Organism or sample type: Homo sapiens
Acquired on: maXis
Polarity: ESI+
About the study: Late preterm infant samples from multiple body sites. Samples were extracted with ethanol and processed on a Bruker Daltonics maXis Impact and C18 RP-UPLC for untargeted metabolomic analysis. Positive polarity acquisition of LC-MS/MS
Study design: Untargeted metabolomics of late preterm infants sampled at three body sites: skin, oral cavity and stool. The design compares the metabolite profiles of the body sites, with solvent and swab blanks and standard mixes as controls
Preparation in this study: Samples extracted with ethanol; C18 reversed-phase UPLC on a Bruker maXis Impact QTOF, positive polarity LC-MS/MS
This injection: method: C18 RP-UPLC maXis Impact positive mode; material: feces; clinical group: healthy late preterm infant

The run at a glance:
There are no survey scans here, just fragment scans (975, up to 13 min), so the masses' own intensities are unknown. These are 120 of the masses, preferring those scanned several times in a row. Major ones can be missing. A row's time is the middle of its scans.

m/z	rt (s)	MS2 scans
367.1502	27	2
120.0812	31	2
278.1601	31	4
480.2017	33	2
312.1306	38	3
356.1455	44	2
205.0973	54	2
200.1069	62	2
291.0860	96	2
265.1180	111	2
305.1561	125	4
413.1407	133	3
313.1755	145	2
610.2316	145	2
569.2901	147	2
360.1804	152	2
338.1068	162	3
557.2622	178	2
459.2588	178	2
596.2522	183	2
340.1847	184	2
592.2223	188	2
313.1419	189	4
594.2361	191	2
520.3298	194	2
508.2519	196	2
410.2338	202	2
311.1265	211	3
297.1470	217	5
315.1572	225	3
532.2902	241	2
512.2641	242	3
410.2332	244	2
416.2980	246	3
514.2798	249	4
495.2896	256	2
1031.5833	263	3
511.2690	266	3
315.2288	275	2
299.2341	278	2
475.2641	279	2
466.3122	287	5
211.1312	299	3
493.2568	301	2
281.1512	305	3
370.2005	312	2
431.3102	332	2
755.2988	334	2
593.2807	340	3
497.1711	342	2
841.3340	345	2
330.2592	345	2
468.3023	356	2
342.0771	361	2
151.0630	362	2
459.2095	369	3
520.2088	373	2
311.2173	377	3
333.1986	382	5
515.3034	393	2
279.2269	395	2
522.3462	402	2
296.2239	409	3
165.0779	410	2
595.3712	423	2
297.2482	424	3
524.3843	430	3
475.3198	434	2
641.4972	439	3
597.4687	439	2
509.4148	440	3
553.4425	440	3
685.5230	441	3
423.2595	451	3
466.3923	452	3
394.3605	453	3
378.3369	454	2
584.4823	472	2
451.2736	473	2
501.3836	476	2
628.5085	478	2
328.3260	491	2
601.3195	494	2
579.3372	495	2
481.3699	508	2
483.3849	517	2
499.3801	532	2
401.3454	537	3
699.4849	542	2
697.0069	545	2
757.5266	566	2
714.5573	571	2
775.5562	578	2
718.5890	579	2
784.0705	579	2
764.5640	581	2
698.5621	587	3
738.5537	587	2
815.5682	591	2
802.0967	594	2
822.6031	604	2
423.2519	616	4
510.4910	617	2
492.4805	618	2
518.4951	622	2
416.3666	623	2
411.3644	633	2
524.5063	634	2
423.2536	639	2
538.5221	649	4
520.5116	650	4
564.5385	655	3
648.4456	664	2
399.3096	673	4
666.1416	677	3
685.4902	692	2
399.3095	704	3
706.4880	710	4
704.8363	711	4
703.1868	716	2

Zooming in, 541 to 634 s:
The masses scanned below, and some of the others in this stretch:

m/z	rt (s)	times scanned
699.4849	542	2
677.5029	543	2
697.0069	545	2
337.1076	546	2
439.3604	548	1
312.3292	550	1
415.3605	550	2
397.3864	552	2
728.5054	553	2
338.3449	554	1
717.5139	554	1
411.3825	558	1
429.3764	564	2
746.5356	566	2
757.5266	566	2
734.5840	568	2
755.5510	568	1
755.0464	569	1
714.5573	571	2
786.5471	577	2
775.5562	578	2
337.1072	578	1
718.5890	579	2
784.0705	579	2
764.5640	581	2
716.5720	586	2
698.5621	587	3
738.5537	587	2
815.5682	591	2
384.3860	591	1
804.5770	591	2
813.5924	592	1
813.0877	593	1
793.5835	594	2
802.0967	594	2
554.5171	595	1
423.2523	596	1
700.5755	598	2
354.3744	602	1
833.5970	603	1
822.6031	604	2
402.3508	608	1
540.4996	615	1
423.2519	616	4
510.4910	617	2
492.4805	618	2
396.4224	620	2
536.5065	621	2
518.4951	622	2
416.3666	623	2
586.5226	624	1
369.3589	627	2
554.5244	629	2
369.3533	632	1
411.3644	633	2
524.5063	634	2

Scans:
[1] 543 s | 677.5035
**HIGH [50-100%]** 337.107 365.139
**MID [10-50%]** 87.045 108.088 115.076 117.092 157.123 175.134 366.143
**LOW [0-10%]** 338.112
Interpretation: Best ion formula, uncertain: C37H70N2NaO7+. A better scan would help confirm this.

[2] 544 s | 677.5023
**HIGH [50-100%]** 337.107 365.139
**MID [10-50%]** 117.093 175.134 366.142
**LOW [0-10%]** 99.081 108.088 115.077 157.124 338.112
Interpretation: Best ion formula, uncertain: C37H70N2NaO7+. A better scan would help confirm this.

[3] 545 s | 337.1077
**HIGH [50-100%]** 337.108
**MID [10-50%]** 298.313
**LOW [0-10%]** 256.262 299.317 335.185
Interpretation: Best ion formula, uncertain: C18H18NaO5+. A better scan would help confirm this.

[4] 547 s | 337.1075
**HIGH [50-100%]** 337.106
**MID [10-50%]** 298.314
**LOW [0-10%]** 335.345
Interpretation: Best ion formula, uncertain: C18H18NaO5+. A better scan would help confirm this.

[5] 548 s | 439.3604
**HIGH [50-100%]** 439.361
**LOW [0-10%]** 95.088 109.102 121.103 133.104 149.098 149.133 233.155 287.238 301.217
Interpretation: Assigned ions: 233.155 C15H21O2+, 121.103 C9H13+, 109.102 C8H13+. Likely formula C30H46O2 ([M+H]+, ion C30H47O2+). Confidence 0.74.
Structure candidates for C30H46O2 [M+H]+, most likely first:
16% Olean-12-ene-3,11-dione, CC1(C)CCC2(C)CCC3(C)C(=CC(=O)C4C5(C)CCC(=O)C(C)(C)C5CCC43C)C2C1
6% CC1CCC2(C)CCC3(C)C(=CC(=O)C4C5(C)CCC(=O)C(C)(C)C5CCC43C)C2C1C
78% other

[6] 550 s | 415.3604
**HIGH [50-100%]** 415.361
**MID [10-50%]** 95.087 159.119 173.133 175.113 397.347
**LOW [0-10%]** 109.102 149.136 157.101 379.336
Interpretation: Losses from the precursor: H2O to 397.347. Best ion formula, uncertain: C28H47O2+. A better scan would help confirm this. Confidence 0.68.
Structure candidates for C28H46O2 [M+H]+, most likely first:
9% CC(C)C(C)CCC(C)C1CCC2C3C(C=O)=C4CC(O)CCC4(C)C3CCC12C
5% CC(CCCC(C)(C)C)C1CCC2C3C(=O)C=C4CC(O)CCC4(C)C3CCC12C
4% 7-Ketocampesterol, CC(C)C(C)CCC(C)C1CCC2C3C(=O)C=C4CC(O)CCC4(C)C3CCC12C
82% other

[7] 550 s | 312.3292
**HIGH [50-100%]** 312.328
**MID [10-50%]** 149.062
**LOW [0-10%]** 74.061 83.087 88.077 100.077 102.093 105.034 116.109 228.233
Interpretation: Assigned product ions: 228.233 C14H30NO+, 102.093 C5H12NO+, 88.077 C4H10NO+, 74.061 C3H8NO+. Likely formula C20H41NO ([M+H]+, ion C20H42NO+).

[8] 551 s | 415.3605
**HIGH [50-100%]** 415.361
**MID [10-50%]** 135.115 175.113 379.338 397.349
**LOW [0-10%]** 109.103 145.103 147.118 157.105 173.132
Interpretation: Losses from the precursor: H2O to 397.349, 2 H2O to 379.338. Assigned product ions: 397.349 C28H45O+, 379.338 C28H43+, 175.113 C12H15O+. Likely formula C28H46O2 ([M+H]+, ion C28H47O2+). Confidence 0.89.
Structure candidates for C28H46O2 [M+H]+, most likely first:
14% CC(C)C(C)CCC(C)C1CCC2C3C(C=O)=C4CC(O)CCC4(C)C3CCC12C
8% 7-Ketocampesterol, CC(C)C(C)CCC(C)C1CCC2C3C(=O)C=C4CC(O)CCC4(C)C3CCC12C
5% CC(CCCC(C)(C)C)C1CCC2C3C(=O)C=C4CC(O)CCC4(C)C3CCC12C
5% CCC(CCCC1CCC2C3C(=O)C=C4CC(O)CCC4(C)C3CCC12C)C(C)C
68% other

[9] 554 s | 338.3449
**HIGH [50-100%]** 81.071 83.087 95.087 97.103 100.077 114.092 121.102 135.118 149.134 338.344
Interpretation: Fragments: 97.103 C7H13+, 83.087 C6H11+. A weak lead: FA 22:1 amide, C22H43NO, [M+H]+. Confidence 0.50.

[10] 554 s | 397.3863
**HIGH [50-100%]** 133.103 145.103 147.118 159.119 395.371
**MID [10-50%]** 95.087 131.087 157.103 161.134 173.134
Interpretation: Best ion formula, uncertain: C29H49+. A better scan would help confirm this. Confidence 0.62.

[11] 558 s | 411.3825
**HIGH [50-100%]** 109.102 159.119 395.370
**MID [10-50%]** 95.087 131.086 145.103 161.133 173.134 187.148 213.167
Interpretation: Likely formula C26H50O3 ([M+H]+, ion C26H51O3+). A better scan would help confirm this. Confidence 0.84.

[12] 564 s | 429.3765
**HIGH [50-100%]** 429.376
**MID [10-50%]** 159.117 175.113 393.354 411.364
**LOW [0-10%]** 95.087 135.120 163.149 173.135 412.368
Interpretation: Losses from the precursor: H2O to 411.364, 2 H2O to 393.354. Fragment formulas: 411.364 C29H47O+, 175.113 C12H15O+. Tentatively CCC(CCC(C)C1CCC2C3C(=O)C=C4CC(O)CCC4(C)C3CCC12C)C(C)C or a related isomer (C29H48O2, [M+H]+). Confidence 0.50. Likely class: Steroids and steroid derivatives.
Structure candidates for C29H48O2 [M+H]+, most likely first:
24% CCC(CCC(C)C1CCC2C3C(=O)C=C4CC(O)CCC4(C)C3CCC12C)C(C)C
10% 6alpha-hydroxystigmast-4-en-3-one, CCC(CCC(C)C1CCC2C3CC(O)C4=CC(=O)CCC4(C)C3CCC12C)C(C)C
5% CCC(CCC(C)C1CCC2C3C(C=O)=C4CC(O)CCC4(C)C3CCC12C)C(C)C
61% other

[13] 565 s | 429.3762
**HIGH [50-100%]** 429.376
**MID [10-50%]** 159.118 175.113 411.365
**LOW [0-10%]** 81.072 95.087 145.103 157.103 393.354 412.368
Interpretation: Losses from the precursor: H2O to 411.365, 2 H2O to 393.354. Assigned product ions: 411.365 C29H47O+, 175.113 C12H15O+, 159.118 C12H15+, 95.087 C7H11+. Likely formula C29H48O2 ([M+H]+, ion C29H49O2+). Confidence 0.90. Likely class: Steroids and steroid derivatives.
Structure candidates for C29H48O2 [M+H]+, most likely first:
30% CCC(CCC(C)C1CCC2C3C(=O)C=C4CC(O)CCC4(C)C3CCC12C)C(C)C
8% CCC(CCC(C)C1CCC2C3C(C=O)=C4CC(O)CCC4(C)C3CCC12C)C(C)C
5% Stigmastane-3,6-dione, CCC(CCC(C)C1CCC2C3CC(=O)C4CC(=O)CCC4(C)C3CCC12C)C(C)C
3% CCC(CCC(C)C1CCC2C3C(=O)C(=O)C4CCCCC4(C)C3CCC12C)C(C)C
54% other

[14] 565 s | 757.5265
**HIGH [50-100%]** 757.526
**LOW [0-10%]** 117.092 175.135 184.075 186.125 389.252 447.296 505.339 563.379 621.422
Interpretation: Best ion formula, uncertain: C42H75N2NaO6P+. Another ion of the same compound would help confirm this. Confidence 0.85.

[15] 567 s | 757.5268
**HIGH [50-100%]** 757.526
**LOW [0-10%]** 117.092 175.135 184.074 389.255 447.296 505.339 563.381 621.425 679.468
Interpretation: Best ion formula, uncertain: C42H75N2NaO6P+. Another ion of the same compound would help confirm this. Confidence 0.86.

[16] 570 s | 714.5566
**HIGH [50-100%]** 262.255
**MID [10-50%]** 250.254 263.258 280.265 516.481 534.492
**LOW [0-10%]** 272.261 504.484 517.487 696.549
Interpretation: Losses from the precursor: C6H12O6 to 534.492. Peaks explained: 534.492 C34H64NO3+, 516.481 C34H62NO2+, 262.255 C18H32N+. A weak lead: HexCer 34:2;O3, C40H75NO9, [M+H]+. Confidence 0.53.

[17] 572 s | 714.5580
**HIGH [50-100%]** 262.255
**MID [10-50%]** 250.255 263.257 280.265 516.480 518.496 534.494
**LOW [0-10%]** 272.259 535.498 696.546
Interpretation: Losses from the precursor: C6H12O6 to 534.494. Fragments: 534.494 C34H64NO3+, 516.480 C34H62NO2+, 262.255 C18H32N+, 250.255 C17H32N+. A weak lead: HexCer 34:2;O3, C40H75NO9, [M+H]+. Confidence 0.52.

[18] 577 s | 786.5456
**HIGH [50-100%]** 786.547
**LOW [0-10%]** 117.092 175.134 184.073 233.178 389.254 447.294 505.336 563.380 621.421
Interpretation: Best ion formula, uncertain: C44H78NNaO7P+. Another ion of the same compound would help confirm this. Confidence 0.73.

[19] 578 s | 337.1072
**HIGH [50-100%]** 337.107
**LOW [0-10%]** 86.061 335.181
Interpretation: Best ion formula, uncertain: C18H18NaO5+. A better scan would help confirm this.

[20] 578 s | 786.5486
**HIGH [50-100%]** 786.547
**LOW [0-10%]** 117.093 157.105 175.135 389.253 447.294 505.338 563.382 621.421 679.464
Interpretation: Best ion formula, uncertain: C44H78NNaO7P+. Another ion of the same compound would help confirm this. Confidence 0.72.

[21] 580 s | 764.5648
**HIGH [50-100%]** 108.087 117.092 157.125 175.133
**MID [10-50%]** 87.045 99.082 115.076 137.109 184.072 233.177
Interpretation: A weak lead: PC O-36:6, C44H78NO7P, [M+H]+. A better scan would help confirm this. Confidence 0.62.

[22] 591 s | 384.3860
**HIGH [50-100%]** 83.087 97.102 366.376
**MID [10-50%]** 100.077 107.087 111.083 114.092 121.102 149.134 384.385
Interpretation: Losses from the precursor: H2O to 366.376. Assigned ions: 366.376 C24H48NO+, 83.087 C6H11+. Best ion formula, uncertain: C24H50NO2+. Confidence 0.54.

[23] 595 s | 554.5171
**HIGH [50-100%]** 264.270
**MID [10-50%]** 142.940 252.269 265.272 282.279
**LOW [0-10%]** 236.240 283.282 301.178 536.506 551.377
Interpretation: Likely formula C34H67NO4 ([M+H]+, ion C34H68NO4+). A better scan would help confirm this. Confidence 0.89.

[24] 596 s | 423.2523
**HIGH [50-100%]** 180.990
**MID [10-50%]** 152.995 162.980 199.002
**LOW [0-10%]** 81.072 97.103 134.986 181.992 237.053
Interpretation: Likely formula C20H39O7P ([M+H]+, ion C20H40O7P+). A better scan would help confirm this. Confidence 0.81.
Structure candidates for C20H39O7P [M+H]+, most likely first:
26% dibutyl 2-dibutoxyphosphorylbutanedioate, CCCCOC(=O)CC(C(=O)OCCCC)P(=O)(OCCCC)OCCCC
10% (1,4-dioctoxy-1,4-dioxobutan-2-yl)phosphonic acid, CCCCCCCCOC(=O)CC(C(=O)OCCCCCCCC)P(=O)(O)O
64% other

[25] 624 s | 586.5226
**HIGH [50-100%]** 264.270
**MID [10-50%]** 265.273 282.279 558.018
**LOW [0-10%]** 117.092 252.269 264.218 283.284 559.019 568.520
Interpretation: Likely formula C38H67NO3 ([M+H]+, ion C38H68NO3+). A better scan would help confirm this. Confidence 0.91.

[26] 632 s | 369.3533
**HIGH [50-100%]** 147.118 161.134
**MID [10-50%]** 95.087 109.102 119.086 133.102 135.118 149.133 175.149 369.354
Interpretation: Best ion formula, uncertain: C27H45+. May be an in-source fragment. Confidence 0.56.

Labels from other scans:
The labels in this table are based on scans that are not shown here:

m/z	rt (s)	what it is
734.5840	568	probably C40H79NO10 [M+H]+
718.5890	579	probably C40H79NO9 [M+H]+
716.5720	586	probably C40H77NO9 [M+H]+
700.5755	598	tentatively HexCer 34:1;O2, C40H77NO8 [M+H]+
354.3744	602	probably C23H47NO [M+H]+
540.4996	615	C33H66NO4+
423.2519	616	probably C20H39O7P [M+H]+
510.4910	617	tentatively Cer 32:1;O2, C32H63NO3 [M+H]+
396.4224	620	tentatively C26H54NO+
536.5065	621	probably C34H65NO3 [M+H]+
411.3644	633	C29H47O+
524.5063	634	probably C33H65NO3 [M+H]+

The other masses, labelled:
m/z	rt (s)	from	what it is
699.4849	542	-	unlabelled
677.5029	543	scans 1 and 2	tentatively C37H70N2NaO7+
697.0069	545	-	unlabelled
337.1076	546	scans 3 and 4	tentatively C18H18NaO5+
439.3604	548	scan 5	probably C30H46O2 [M+H]+
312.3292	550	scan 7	probably C20H41NO [M+H]+
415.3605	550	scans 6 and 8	probably C28H46O2 [M+H]+
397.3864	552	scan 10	tentatively C29H49+
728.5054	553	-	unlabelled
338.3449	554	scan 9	tentatively FA 22:1 amide, C22H43NO [M+H]+, usually a lab contaminant
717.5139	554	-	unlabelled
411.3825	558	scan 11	probably C26H50O3 [M+H]+
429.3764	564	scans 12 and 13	tentatively CCC(CCC(C)C1CCC2C3C(=O)C=C4CC(O)CCC4(C)C3CCC12C)C(C)C or an isomer, C29H48O2 [M+H]+
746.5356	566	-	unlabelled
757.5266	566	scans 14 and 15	tentatively C42H75N2NaO6P+
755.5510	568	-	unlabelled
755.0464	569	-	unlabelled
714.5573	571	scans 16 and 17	tentatively HexCer 34:2;O3, C40H75NO9 [M+H]+
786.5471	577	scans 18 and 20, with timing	probably [M+Na]+ of the molecule that gives 764.5640 (tentatively PC O-36:6)
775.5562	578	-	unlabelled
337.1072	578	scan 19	tentatively C18H18NaO5+
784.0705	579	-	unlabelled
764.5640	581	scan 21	tentatively PC O-36:6, C44H78NO7P [M+H]+
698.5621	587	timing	probably [M+H-H2O]+ of the molecule that gives 716.5720 (C40H77NO9)
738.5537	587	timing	probably [M+Na]+ of the molecule that gives 716.5720 (C40H77NO9)
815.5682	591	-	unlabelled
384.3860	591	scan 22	tentatively C24H50NO2+
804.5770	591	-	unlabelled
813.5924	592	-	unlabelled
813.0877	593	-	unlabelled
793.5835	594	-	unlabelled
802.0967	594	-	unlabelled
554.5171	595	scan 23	probably C34H67NO4 [M+H]+
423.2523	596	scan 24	probably C20H39O7P [M+H]+
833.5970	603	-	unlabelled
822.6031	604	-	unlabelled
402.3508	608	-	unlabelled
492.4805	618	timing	probably [M+H-H2O]+ of the molecule that gives 510.4910 (tentatively Cer 32:1;O2)
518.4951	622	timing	probably [M+H-H2O]+ of the molecule that gives 536.5065 (C34H65NO3)
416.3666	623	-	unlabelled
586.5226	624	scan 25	probably C38H67NO3 [M+H]+
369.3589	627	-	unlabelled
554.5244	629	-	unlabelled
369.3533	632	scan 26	tentatively C27H45+

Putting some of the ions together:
- At 581 s, 2 masses probably come from one molecule, tentatively PC O-36:6 (C44H78NO7P): 764.5640 [M+H]+ and 786.5471 [M+Na]+.
- At 586 s, 3 masses probably come from one molecule, C40H77NO9: 716.5720 [M+H]+, 738.5537 [M+Na]+ and 698.5621 [M+H-H2O]+.
- At 617 s, 2 masses probably come from one molecule, tentatively Cer 32:1;O2 (C32H63NO3): 510.4910 [M+H]+ and 492.4805 [M+H-H2O]+.
- At 621 s, 2 masses probably come from one molecule, C34H65NO3: 536.5065 [M+H]+ and 518.4951 [M+H-H2O]+.